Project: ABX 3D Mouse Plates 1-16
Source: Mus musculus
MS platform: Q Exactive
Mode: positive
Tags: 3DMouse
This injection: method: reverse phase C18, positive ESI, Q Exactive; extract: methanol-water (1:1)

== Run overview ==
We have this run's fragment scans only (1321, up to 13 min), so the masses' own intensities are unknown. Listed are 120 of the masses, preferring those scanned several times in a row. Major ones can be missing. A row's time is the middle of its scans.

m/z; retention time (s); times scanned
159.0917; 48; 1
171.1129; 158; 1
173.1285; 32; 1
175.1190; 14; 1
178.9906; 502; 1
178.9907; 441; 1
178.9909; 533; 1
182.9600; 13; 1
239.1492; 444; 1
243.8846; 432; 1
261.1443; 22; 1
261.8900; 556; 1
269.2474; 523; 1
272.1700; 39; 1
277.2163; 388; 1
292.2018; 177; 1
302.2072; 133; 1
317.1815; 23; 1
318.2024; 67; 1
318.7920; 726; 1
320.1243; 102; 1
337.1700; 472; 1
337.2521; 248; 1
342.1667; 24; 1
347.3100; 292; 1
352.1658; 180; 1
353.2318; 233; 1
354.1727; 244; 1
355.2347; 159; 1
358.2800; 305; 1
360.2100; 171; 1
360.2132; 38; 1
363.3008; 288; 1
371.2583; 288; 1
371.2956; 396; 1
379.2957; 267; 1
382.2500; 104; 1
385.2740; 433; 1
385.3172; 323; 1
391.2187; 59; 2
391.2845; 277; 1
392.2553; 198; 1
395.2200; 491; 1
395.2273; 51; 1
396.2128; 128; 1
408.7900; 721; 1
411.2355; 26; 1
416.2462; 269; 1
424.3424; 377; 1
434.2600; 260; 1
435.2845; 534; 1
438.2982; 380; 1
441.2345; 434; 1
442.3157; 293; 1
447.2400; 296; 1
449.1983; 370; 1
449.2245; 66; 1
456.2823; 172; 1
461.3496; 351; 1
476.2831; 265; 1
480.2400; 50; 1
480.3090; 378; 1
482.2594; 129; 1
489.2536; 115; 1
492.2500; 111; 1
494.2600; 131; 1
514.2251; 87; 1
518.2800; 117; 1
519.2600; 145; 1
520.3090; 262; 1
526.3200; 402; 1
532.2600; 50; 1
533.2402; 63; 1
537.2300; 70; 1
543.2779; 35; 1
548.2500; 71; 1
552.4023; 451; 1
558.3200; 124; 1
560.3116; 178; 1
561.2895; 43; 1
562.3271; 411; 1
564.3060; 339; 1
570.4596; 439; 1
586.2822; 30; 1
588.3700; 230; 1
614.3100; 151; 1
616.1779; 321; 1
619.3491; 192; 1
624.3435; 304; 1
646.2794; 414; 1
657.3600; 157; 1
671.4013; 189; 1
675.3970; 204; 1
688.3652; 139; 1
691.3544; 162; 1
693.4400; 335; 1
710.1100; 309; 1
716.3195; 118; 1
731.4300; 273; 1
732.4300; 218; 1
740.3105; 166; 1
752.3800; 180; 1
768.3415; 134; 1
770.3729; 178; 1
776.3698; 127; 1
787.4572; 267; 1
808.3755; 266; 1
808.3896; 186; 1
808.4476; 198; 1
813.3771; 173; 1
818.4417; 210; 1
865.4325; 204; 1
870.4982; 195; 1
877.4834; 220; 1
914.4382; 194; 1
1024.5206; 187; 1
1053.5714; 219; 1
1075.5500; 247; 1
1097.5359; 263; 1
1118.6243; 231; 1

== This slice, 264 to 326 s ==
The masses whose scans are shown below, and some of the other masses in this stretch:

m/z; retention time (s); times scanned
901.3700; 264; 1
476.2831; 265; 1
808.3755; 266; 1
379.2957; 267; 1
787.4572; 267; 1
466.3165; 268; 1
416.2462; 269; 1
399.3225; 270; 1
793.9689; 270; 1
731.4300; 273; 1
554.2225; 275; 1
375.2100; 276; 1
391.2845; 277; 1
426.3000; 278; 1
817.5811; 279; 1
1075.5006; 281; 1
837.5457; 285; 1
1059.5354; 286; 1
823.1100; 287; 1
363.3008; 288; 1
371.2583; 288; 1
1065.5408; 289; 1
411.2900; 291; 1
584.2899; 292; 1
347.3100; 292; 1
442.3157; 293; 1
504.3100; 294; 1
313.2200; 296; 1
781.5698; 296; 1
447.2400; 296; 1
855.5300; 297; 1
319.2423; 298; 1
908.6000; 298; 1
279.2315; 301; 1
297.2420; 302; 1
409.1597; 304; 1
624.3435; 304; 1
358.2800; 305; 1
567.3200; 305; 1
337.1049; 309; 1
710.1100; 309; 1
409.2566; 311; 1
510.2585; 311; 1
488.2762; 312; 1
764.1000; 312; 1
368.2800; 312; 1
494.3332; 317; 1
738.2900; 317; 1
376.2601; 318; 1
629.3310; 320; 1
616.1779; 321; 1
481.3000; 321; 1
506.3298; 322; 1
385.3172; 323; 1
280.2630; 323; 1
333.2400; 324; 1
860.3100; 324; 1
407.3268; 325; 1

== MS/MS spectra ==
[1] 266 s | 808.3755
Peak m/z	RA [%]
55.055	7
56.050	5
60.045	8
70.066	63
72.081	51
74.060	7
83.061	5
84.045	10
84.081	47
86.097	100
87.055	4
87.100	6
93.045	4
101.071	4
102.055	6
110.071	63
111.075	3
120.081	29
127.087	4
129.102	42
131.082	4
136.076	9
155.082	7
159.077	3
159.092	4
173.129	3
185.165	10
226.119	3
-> By mass alone: 155.082 C7H11N2O2+, 136.076 C8H10NO+, 120.081 C8H10N+, 110.071 C5H8N3+, 102.055 C4H8NO2+, 86.097 C5H12N+, 84.081 C5H10N+, 84.045 C4H6NO+, 83.061 C4H7N2+, 74.060 C3H8NO+, 72.081 C4H10N+, 70.066 C4H8N+, 60.045 C2H6NO+, 56.050 C3H6N+, 55.055 C4H7+. Often a marker: 120.081 (phenylalanine immonium), 110.071 (histidine immonium), 86.097 (leucine or isoleucine immonium); isomers are possible.

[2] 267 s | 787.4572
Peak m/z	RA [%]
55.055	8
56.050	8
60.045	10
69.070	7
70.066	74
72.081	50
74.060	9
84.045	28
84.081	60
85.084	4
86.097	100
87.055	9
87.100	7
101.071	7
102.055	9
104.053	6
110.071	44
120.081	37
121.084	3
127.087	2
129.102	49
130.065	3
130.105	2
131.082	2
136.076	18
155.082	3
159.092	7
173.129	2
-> By mass alone: 159.092 C10H11N2+, 136.076 C8H10NO+, 120.081 C8H10N+, 110.071 C5H8N3+, 102.055 C4H8NO2+, 101.071 C4H9N2O+, 87.055 C3H7N2O+, 86.097 C5H12N+, 84.081 C5H10N+, 84.045 C4H6NO+, 74.060 C3H8NO+, 72.081 C4H10N+, 70.066 C4H8N+, 69.070 C5H9+, 60.045 C2H6NO+, 56.050 C3H6N+, 55.055 C4H7+. Often a marker: 136.076 (tyrosine immonium), 120.081 (phenylalanine immonium), 110.071 (histidine immonium); isomers are possible.

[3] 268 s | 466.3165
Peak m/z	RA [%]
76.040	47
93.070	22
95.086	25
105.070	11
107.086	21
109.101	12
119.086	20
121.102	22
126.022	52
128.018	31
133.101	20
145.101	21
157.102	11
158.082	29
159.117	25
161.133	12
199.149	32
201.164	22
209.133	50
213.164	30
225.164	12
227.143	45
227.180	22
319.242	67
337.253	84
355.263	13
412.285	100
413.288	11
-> [M+H]+, C26H43NO6, CC(CCC(=O)NCC(=O)O)C1CCC2C3C(O)CC4CC(O)CCC4(C)C3CC(O)C12C, glycocholic acid [level 2] Regioisomers cannot be ruled out by MS2. (Steroids and steroid derivatives).
Peak assignments: 76.040: C2H6NO2+; 93.070: C7H9+; 95.086: C7H11+; 105.070: C8H9+; 107.086: C8H11+; 109.101: C8H13+; 119.086: C9H11+; 121.102: C9H13+; 133.101: C10H13+; 145.101: C11H13+; 157.102: C12H13+; 158.082: C7H12NO3+; 159.117: C12H15+; 161.133: C12H17+; 199.149: C15H19+; 201.164: C15H21+; 209.133: C16H17+; 213.164: C16H21+; 225.164: C17H21+; 227.143: C16H19O+; 227.180: C17H23+; 319.242: C24H31+; 337.253: C24H33O+; 355.263: C24H35O2+; 412.285: C26H38NO3+

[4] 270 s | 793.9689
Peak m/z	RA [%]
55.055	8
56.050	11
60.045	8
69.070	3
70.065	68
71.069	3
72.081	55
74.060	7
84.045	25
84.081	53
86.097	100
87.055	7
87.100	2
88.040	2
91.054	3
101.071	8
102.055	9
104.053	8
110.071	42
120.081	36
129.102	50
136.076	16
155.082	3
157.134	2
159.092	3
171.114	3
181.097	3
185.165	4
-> By mass alone: 136.076 C8H10NO+, 120.081 C8H10N+, 110.071 C5H8N3+, 102.055 C4H8NO2+, 101.071 C4H9N2O+, 87.055 C3H7N2O+, 86.097 C5H12N+, 84.081 C5H10N+, 84.045 C4H6NO+, 74.060 C3H8NO+, 72.081 C4H10N+, 70.065 C4H8N+, 60.045 C2H6NO+, 56.050 C3H6N+, 55.055 C4H7+. Often a marker: 136.076 (tyrosine immonium), 120.081 (phenylalanine immonium), 110.071 (histidine immonium); isomers are possible.

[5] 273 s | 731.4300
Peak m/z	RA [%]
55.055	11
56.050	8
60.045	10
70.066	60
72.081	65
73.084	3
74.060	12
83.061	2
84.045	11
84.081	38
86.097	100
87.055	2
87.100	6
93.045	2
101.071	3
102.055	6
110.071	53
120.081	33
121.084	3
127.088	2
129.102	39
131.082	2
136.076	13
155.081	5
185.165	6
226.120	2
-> By mass alone: 136.076 C8H10NO+, 120.081 C8H10N+, 110.071 C5H8N3+, 102.055 C4H8NO2+, 86.097 C5H12N+, 84.081 C5H10N+, 84.045 C4H6NO+, 74.060 C3H8NO+, 72.081 C4H10N+, 70.066 C4H8N+, 60.045 C2H6NO+, 56.050 C3H6N+, 55.055 C4H7+. Often a marker: 120.081 (phenylalanine immonium), 110.071 (histidine immonium), 86.097 (leucine or isoleucine immonium); isomers are possible.

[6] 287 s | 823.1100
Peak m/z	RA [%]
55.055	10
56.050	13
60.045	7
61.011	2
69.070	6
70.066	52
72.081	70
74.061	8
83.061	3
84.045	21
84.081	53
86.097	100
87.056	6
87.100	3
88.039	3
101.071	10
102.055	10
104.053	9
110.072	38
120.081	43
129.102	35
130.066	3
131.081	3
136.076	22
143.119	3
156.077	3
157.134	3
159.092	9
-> By mass alone: 159.092 C10H11N2+, 136.076 C8H10NO+, 120.081 C8H10N+, 110.072 C5H8N3+, 102.055 C4H8NO2+, 101.071 C4H9N2O+, 87.056 C3H7N2O+, 86.097 C5H12N+, 84.081 C5H10N+, 84.045 C4H6NO+, 74.061 C3H8NO+, 72.081 C4H10N+, 70.066 C4H8N+, 69.070 C5H9+, 60.045 C2H6NO+, 56.050 C3H6N+, 55.055 C4H7+. Often a marker: 136.076 (tyrosine immonium), 120.081 (phenylalanine immonium), 110.072 (histidine immonium); isomers are possible.

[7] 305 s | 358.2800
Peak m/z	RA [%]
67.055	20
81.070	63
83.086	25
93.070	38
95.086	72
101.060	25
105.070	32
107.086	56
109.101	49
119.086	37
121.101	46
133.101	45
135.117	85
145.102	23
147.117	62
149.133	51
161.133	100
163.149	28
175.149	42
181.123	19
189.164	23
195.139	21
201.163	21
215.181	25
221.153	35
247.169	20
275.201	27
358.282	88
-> By mass alone: 149.133 C11H17+, 147.117 C11H15+, 145.102 C11H13+, 135.117 C10H15+, 133.101 C10H13+, 121.101 C9H13+, 119.086 C9H11+, 109.101 C8H13+, 107.086 C8H11+, 105.070 C8H9+, 101.060 C5H9O2+, 95.086 C7H11+, 93.070 C7H9+, 83.086 C6H11+, 81.070 C6H9+, 67.055 C5H7+.

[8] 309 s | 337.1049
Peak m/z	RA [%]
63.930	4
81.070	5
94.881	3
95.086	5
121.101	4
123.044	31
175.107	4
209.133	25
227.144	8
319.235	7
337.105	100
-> Tentative composition C18H18NaO5+. (p = 0.66).
Peak assignments: 81.070: C6H9+; 95.086: C7H11+; 121.101: C9H13+; 123.044: C7H7O2+; 209.133: C16H17+; 337.105: C18H18NaO5+ precursor
Candidates for C18H18O5 [M+Na]+, with the chance of each: ethenyl 1-(4-phenoxyphenoxy)propan-2-yl carbonate, C=COC(=O)OC(C)COc1ccc(Oc2ccccc2)cc1, p=0.11; not listed, p=0.89

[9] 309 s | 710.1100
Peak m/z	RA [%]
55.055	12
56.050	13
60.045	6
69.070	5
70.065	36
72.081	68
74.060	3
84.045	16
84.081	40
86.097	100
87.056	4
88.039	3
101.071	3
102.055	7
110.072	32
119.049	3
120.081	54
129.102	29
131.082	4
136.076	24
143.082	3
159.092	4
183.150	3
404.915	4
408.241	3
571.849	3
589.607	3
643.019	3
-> By mass alone: 136.076 C8H10NO+, 120.081 C8H10N+, 110.072 C5H8N3+, 102.055 C4H8NO2+, 86.097 C5H12N+, 84.081 C5H10N+, 84.045 C4H6NO+, 72.081 C4H10N+, 70.065 C4H8N+, 60.045 C2H6NO+, 56.050 C3H6N+, 55.055 C4H7+. Often a marker: 136.076 (tyrosine immonium), 120.081 (phenylalanine immonium), 110.072 (histidine immonium); isomers are possible.

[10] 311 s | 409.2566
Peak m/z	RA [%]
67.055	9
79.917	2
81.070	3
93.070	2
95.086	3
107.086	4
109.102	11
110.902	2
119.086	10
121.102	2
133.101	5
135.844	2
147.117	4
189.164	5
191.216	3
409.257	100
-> Tentative composition C21H38NaO6+. Another ion of the same compound would help confirm this. (p = 0.56).
Peak assignments: 67.055: C5H7+; 81.070: C6H9+; 93.070: C7H9+; 95.086: C7H11+; 107.086: C8H11+; 109.102: C8H13+; 119.086: C9H11+; 121.102: C9H13+; 133.101: C10H13+; 147.117: C11H15+; 189.164: C14H21+; 409.257: C21H38NaO6+ precursor

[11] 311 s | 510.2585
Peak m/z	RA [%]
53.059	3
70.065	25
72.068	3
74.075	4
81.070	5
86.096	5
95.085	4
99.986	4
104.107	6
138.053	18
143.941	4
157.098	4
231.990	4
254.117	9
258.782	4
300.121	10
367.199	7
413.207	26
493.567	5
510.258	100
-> Likely formula C26H37N3O6 ([M+Na]+, ion C26H37N3NaO6+). (p = 0.74).
Peak assignments: 70.065: C4H8N+; 81.070: C6H9+; 86.096: C5H12N+; 95.085: C7H11+; 104.107: C5H14NO+; 138.053: C5H9NNaO2+; 157.098: C7H13N2O2+; 254.117: C14H17NNaO2+; 300.121: C15H19NNaO4+; 367.199: C20H28N2NaO3+; 510.258: C26H37N3NaO6+ precursor

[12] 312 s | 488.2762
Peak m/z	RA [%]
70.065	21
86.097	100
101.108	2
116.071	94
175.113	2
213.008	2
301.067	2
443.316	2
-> Elutes with scan 11, and together they fit one molecule, C26H37N3O6, as [M+Na]+ there and [M+H]+ here. The ion is then C26H38N3O6+.
Peak assignments: 70.065: C4H8N+; 86.097: C5H12N+; 116.071: C5H10NO2+

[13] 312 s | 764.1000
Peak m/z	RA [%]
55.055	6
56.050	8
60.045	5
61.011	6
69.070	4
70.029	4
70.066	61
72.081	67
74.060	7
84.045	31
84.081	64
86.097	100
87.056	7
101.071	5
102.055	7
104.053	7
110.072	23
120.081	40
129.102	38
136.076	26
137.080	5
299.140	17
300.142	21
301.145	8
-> By mass alone: 136.076 C8H10NO+, 120.081 C8H10N+, 110.072 C5H8N3+, 102.055 C4H8NO2+, 101.071 C4H9N2O+, 87.056 C3H7N2O+, 86.097 C5H12N+, 84.081 C5H10N+, 84.045 C4H6NO+, 74.060 C3H8NO+, 72.081 C4H10N+, 70.066 C4H8N+, 60.045 C2H6NO+, 56.050 C3H6N+, 55.055 C4H7+. Often a marker: 136.076 (tyrosine immonium), 120.081 (phenylalanine immonium), 110.072 (histidine immonium); isomers are possible.

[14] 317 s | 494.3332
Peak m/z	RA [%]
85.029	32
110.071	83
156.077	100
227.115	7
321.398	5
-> Tentative composition C25H44N5O5+. This scan alone may not settle the call. (p = 0.70).
Peak assignments: 85.029: C4H5O2+; 110.071: C5H8N3+; 156.077: C6H10N3O2+; 227.115: C9H15N4O3+

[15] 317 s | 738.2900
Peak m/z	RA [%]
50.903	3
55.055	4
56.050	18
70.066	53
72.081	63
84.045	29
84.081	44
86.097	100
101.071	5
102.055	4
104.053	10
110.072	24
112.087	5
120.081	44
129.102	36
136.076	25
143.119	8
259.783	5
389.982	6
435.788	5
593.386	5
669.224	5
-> By mass alone: 143.119 C7H15N2O+, 136.076 C8H10NO+, 120.081 C8H10N+, 110.072 C5H8N3+, 86.097 C5H12N+, 84.081 C5H10N+, 84.045 C4H6NO+, 72.081 C4H10N+, 70.066 C4H8N+, 56.050 C3H6N+. Often a marker: 136.076 (tyrosine immonium), 120.081 (phenylalanine immonium), 110.072 (histidine immonium); isomers are possible. Ranked ion formulas (unconfirmed): C38H48N3O8S2+, score 0.14.

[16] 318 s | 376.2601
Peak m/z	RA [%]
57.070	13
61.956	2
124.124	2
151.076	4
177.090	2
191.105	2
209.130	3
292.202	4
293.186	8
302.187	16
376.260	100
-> Likely CC(C)(C)C(=O)Nc1cc(NC(=O)C(C)(C)C)cc(NC(=O)C(C)(C)C)c1 (C21H33N3O3, [M+H]+). (p = 0.72).
Peak assignments: 57.070: C4H9+; 151.076: C9H11O2+; 177.090: C9H11N3O+•; 191.105: C10H13N3O+•; 209.130: C11H17N2O2+; 292.202: C16H26N3O2+; 293.186: C16H25N2O3+; 302.187: C17H24N3O2+; 376.260: C21H34N3O3+ precursor
Candidates for C21H33N3O3 [M+H]+, with the chance of each: CC(C)(C)C(=O)Nc1cc(NC(=O)C(C)(C)C)cc(NC(=O)C(C)(C)C)c1, p=0.72; not listed, p=0.28

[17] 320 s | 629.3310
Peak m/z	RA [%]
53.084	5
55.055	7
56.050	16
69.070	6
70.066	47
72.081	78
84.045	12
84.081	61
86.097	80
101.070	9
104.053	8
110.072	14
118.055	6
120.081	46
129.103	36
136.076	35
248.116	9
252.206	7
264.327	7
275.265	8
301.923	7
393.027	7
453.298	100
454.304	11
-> Precursor loses C6H8O6 to 453.298. By mass alone: 136.076 C8H10NO+, 120.081 C8H10N+, 110.072 C5H8N3+, 101.070 C4H9N2O+, 86.097 C5H12N+, 84.081 C5H10N+, 84.045 C4H6NO+, 72.081 C4H10N+, 70.066 C4H8N+, 69.070 C5H9+, 56.050 C3H6N+, 55.055 C4H7+. Often a marker: 136.076 (tyrosine immonium), 120.081 (phenylalanine immonium), 86.097 (leucine or isoleucine immonium); isomers are possible. Ranked ion formulas (unconfirmed): C29H50N4O9P+, score 0.11.

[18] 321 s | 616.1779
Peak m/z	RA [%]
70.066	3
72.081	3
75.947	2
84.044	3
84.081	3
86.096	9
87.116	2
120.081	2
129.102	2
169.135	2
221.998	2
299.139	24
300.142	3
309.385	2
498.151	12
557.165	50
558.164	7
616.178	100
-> By mass alone: 86.096 C5H12N+, 84.081 C5H10N+, 84.044 C4H6NO+, 72.081 C4H10N+, 70.066 C4H8N+. Often a marker: 86.096 (leucine or isoleucine immonium); isomers are possible.

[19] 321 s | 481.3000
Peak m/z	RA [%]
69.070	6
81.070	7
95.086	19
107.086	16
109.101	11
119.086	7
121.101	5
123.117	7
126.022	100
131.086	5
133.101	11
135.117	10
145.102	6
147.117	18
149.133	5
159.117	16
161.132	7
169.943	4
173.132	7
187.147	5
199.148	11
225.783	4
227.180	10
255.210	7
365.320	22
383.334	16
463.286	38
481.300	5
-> By mass alone: 161.132 C12H17+, 159.117 C12H15+, 147.117 C11H15+, 145.102 C11H13+, 135.117 C10H15+, 133.101 C10H13+, 131.086 C10H11+, 123.117 C9H15+, 119.086 C9H11+, 109.101 C8H13+, 107.086 C8H11+, 95.086 C7H11+, 81.070 C6H9+, 69.070 C5H9+.

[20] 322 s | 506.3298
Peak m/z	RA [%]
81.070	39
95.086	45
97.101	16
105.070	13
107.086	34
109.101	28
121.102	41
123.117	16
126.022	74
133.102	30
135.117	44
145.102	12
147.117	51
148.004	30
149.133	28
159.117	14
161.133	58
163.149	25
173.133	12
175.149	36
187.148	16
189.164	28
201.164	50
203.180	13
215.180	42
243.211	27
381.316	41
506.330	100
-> Tentatively 3alpha,7alpha-dihydroxy-5beta-cholestan-26-oyl taurine, CC(CCCC(C)C1CCC2C3C(O)CC4CC(O)CCC4(C)C3CCC12C)C(=O)NCCS(=O)(=O)O or a related isomer (C29H51NO6S, [M+H-2H2O]+). (p = 0.51). Likely class: Steroids and steroid derivatives.
Peak assignments: 81.070: C6H9+; 95.086: C7H11+; 97.101: C7H13+; 105.070: C8H9+; 107.086: C8H11+; 109.101: C8H13+; 121.102: C9H13+; 123.117: C9H15+; 126.022: C2H8NO3S+; 133.102: C10H13+; 135.117: C10H15+; 145.102: C11H13+; 147.117: C11H15+; 149.133: C11H17+; 159.117: C12H15+; 161.133: C12H17+; 163.149: C12H19+; 173.133: C13H17+; 175.149: C13H19+; 187.148: C14H19+; 189.164: C14H21+; 201.164: C15H21+; 203.180: C15H23+; 215.180: C16H23+; 243.211: C18H27+; 381.316: C27H41O+; 506.330: C29H48NO4S+ precursor
Candidates for C29H51NO6S [M+H-2H2O]+, with the chance of each: 3alpha,7alpha-dihydroxy-5beta-cholestan-26-oyl taurine, CC(CCCC(C)C1CCC2C3C(O)CC4CC(O)CCC4(C)C3CCC12C)C(=O)NCCS(=O)(=O)O, p=0.39; not listed, p=0.61

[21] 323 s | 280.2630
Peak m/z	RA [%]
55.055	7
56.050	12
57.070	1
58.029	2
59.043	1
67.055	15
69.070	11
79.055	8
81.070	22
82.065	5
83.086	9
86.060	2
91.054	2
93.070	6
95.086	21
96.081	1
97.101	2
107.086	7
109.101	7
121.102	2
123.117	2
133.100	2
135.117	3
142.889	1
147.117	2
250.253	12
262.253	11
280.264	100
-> A weak lead: SPB 18:2;O2, C18H35NO2, [M+H-H2O]+. (p = 0.67).
Peak assignments: 55.055: C4H7+; 56.050: C3H6N+; 57.070: C4H9+; 58.029: C2H4NO+; 67.055: C5H7+; 69.070: C5H9+; 79.055: C6H7+; 81.070: C6H9+; 82.065: C5H8N+; 83.086: C6H11+; 86.060: C4H8NO+; 91.054: C7H7+; 93.070: C7H9+; 95.086: C7H11+; 96.081: C6H10N+; 97.101: C7H13+; 107.086: C8H11+; 109.101: C8H13+; 121.102: C9H13+; 123.117: C9H15+; 133.100: C10H13+; 135.117: C10H15+; 147.117: C11H15+; 250.253: C17H32N+; 262.253: C18H32N+; 280.264: C18H34NO+ precursor

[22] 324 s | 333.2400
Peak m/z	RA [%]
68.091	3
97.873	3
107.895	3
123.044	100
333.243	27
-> Tentative composition C19H34NaO3+. (p = 0.54).
Peak assignments: 123.044: C7H7O2+; 333.243: C19H34NaO3+ precursor
Candidates for C19H34O3 [M+Na]+, with the chance of each: S-Methoprene, COC(C)(C)CCCC(C)CC=CC(C)=CC(=O)OC(C)C, p=0.27; not listed, p=0.73

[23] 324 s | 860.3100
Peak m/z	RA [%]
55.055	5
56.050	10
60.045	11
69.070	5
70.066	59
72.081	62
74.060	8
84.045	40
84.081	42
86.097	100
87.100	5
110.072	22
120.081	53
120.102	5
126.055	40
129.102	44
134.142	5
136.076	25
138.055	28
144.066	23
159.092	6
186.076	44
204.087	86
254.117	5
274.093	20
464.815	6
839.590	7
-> Tentative composition C33H54N3O23+. This scan alone may not settle the call. (p = 0.55).
Peak assignments: 55.055: C4H7+; 56.050: C3H6N+; 60.045: C2H6NO+; 69.070: C5H9+; 70.066: C4H8N+; 72.081: C4H10N+; 74.060: C3H8NO+; 84.045: C4H6NO+; 84.081: C5H10N+; 86.097: C5H12N+; 110.072: C5H8N3+; 120.081: C8H10N+; 120.102: C5H14NO2+; 126.055: C6H8NO2+; 136.076: C8H10NO+; 138.055: C7H8NO2+; 144.066: C6H10NO3+; 159.092: C10H11N2+; 186.076: C8H12NO4+; 204.087: C8H14NO5+; 254.117: C16H16NO2+; 274.093: C11H16NO7+

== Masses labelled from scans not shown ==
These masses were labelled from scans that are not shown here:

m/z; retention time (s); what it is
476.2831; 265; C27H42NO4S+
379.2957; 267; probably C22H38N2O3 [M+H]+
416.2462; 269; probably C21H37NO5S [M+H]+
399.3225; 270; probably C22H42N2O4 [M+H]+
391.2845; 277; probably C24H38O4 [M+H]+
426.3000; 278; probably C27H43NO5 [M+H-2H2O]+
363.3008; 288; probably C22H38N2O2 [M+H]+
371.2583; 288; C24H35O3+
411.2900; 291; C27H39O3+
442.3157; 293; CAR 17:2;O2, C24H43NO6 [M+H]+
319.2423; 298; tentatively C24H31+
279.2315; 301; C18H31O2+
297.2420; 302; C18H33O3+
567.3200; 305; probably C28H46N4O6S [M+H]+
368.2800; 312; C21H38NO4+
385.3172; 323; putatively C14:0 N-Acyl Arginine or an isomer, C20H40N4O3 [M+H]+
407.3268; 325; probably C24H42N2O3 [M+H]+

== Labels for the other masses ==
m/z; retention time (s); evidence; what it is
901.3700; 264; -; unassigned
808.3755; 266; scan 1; unassigned
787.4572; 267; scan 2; unassigned
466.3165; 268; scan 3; putatively glycocholic acid, C26H43NO6 [M+H]+
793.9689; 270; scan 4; unassigned
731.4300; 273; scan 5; unassigned
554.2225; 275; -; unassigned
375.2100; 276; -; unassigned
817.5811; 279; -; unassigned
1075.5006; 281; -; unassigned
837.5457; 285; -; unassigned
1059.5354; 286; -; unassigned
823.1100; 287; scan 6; unassigned
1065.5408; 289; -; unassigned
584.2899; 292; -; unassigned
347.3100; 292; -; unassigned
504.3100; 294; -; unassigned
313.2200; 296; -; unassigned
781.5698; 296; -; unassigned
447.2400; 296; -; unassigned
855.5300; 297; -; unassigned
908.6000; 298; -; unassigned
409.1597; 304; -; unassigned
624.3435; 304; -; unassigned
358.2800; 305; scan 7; unassigned
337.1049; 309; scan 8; tentatively C18H18NaO5+
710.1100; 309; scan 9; unassigned
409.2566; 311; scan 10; tentatively C21H38NaO6+
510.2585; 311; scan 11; probably C26H37N3O6 [M+Na]+
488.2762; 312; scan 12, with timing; probably [M+H]+ of the molecule that gives 510.2585 (C26H37N3O6)
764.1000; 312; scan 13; unassigned
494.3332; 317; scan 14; tentatively C25H44N5O5+
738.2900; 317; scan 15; unassigned
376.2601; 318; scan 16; likely CC(C)(C)C(=O)Nc1cc(NC(=O)C(C)(C)C)cc(NC(=O)C(C)(C)C)c1, C21H33N3O3 [M+H]+, usually a lab contaminant
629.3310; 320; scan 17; unassigned
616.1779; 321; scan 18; unassigned
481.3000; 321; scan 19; unassigned
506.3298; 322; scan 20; tentatively 3alpha,7alpha-dihydroxy-5beta-cholestan-26-oyl taurine or an isomer, C29H51NO6S [M+H-2H2O]+
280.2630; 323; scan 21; tentatively SPB 18:2;O2, C18H35NO2 [M+H-H2O]+
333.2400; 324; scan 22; tentatively C19H34NaO3+
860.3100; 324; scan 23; tentatively C33H54N3O23+

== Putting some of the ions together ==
- At 311 s, 2 masses probably come from one molecule, C26H37N3O6: 510.2585 [M+Na]+ and 488.2762 [M+H]+.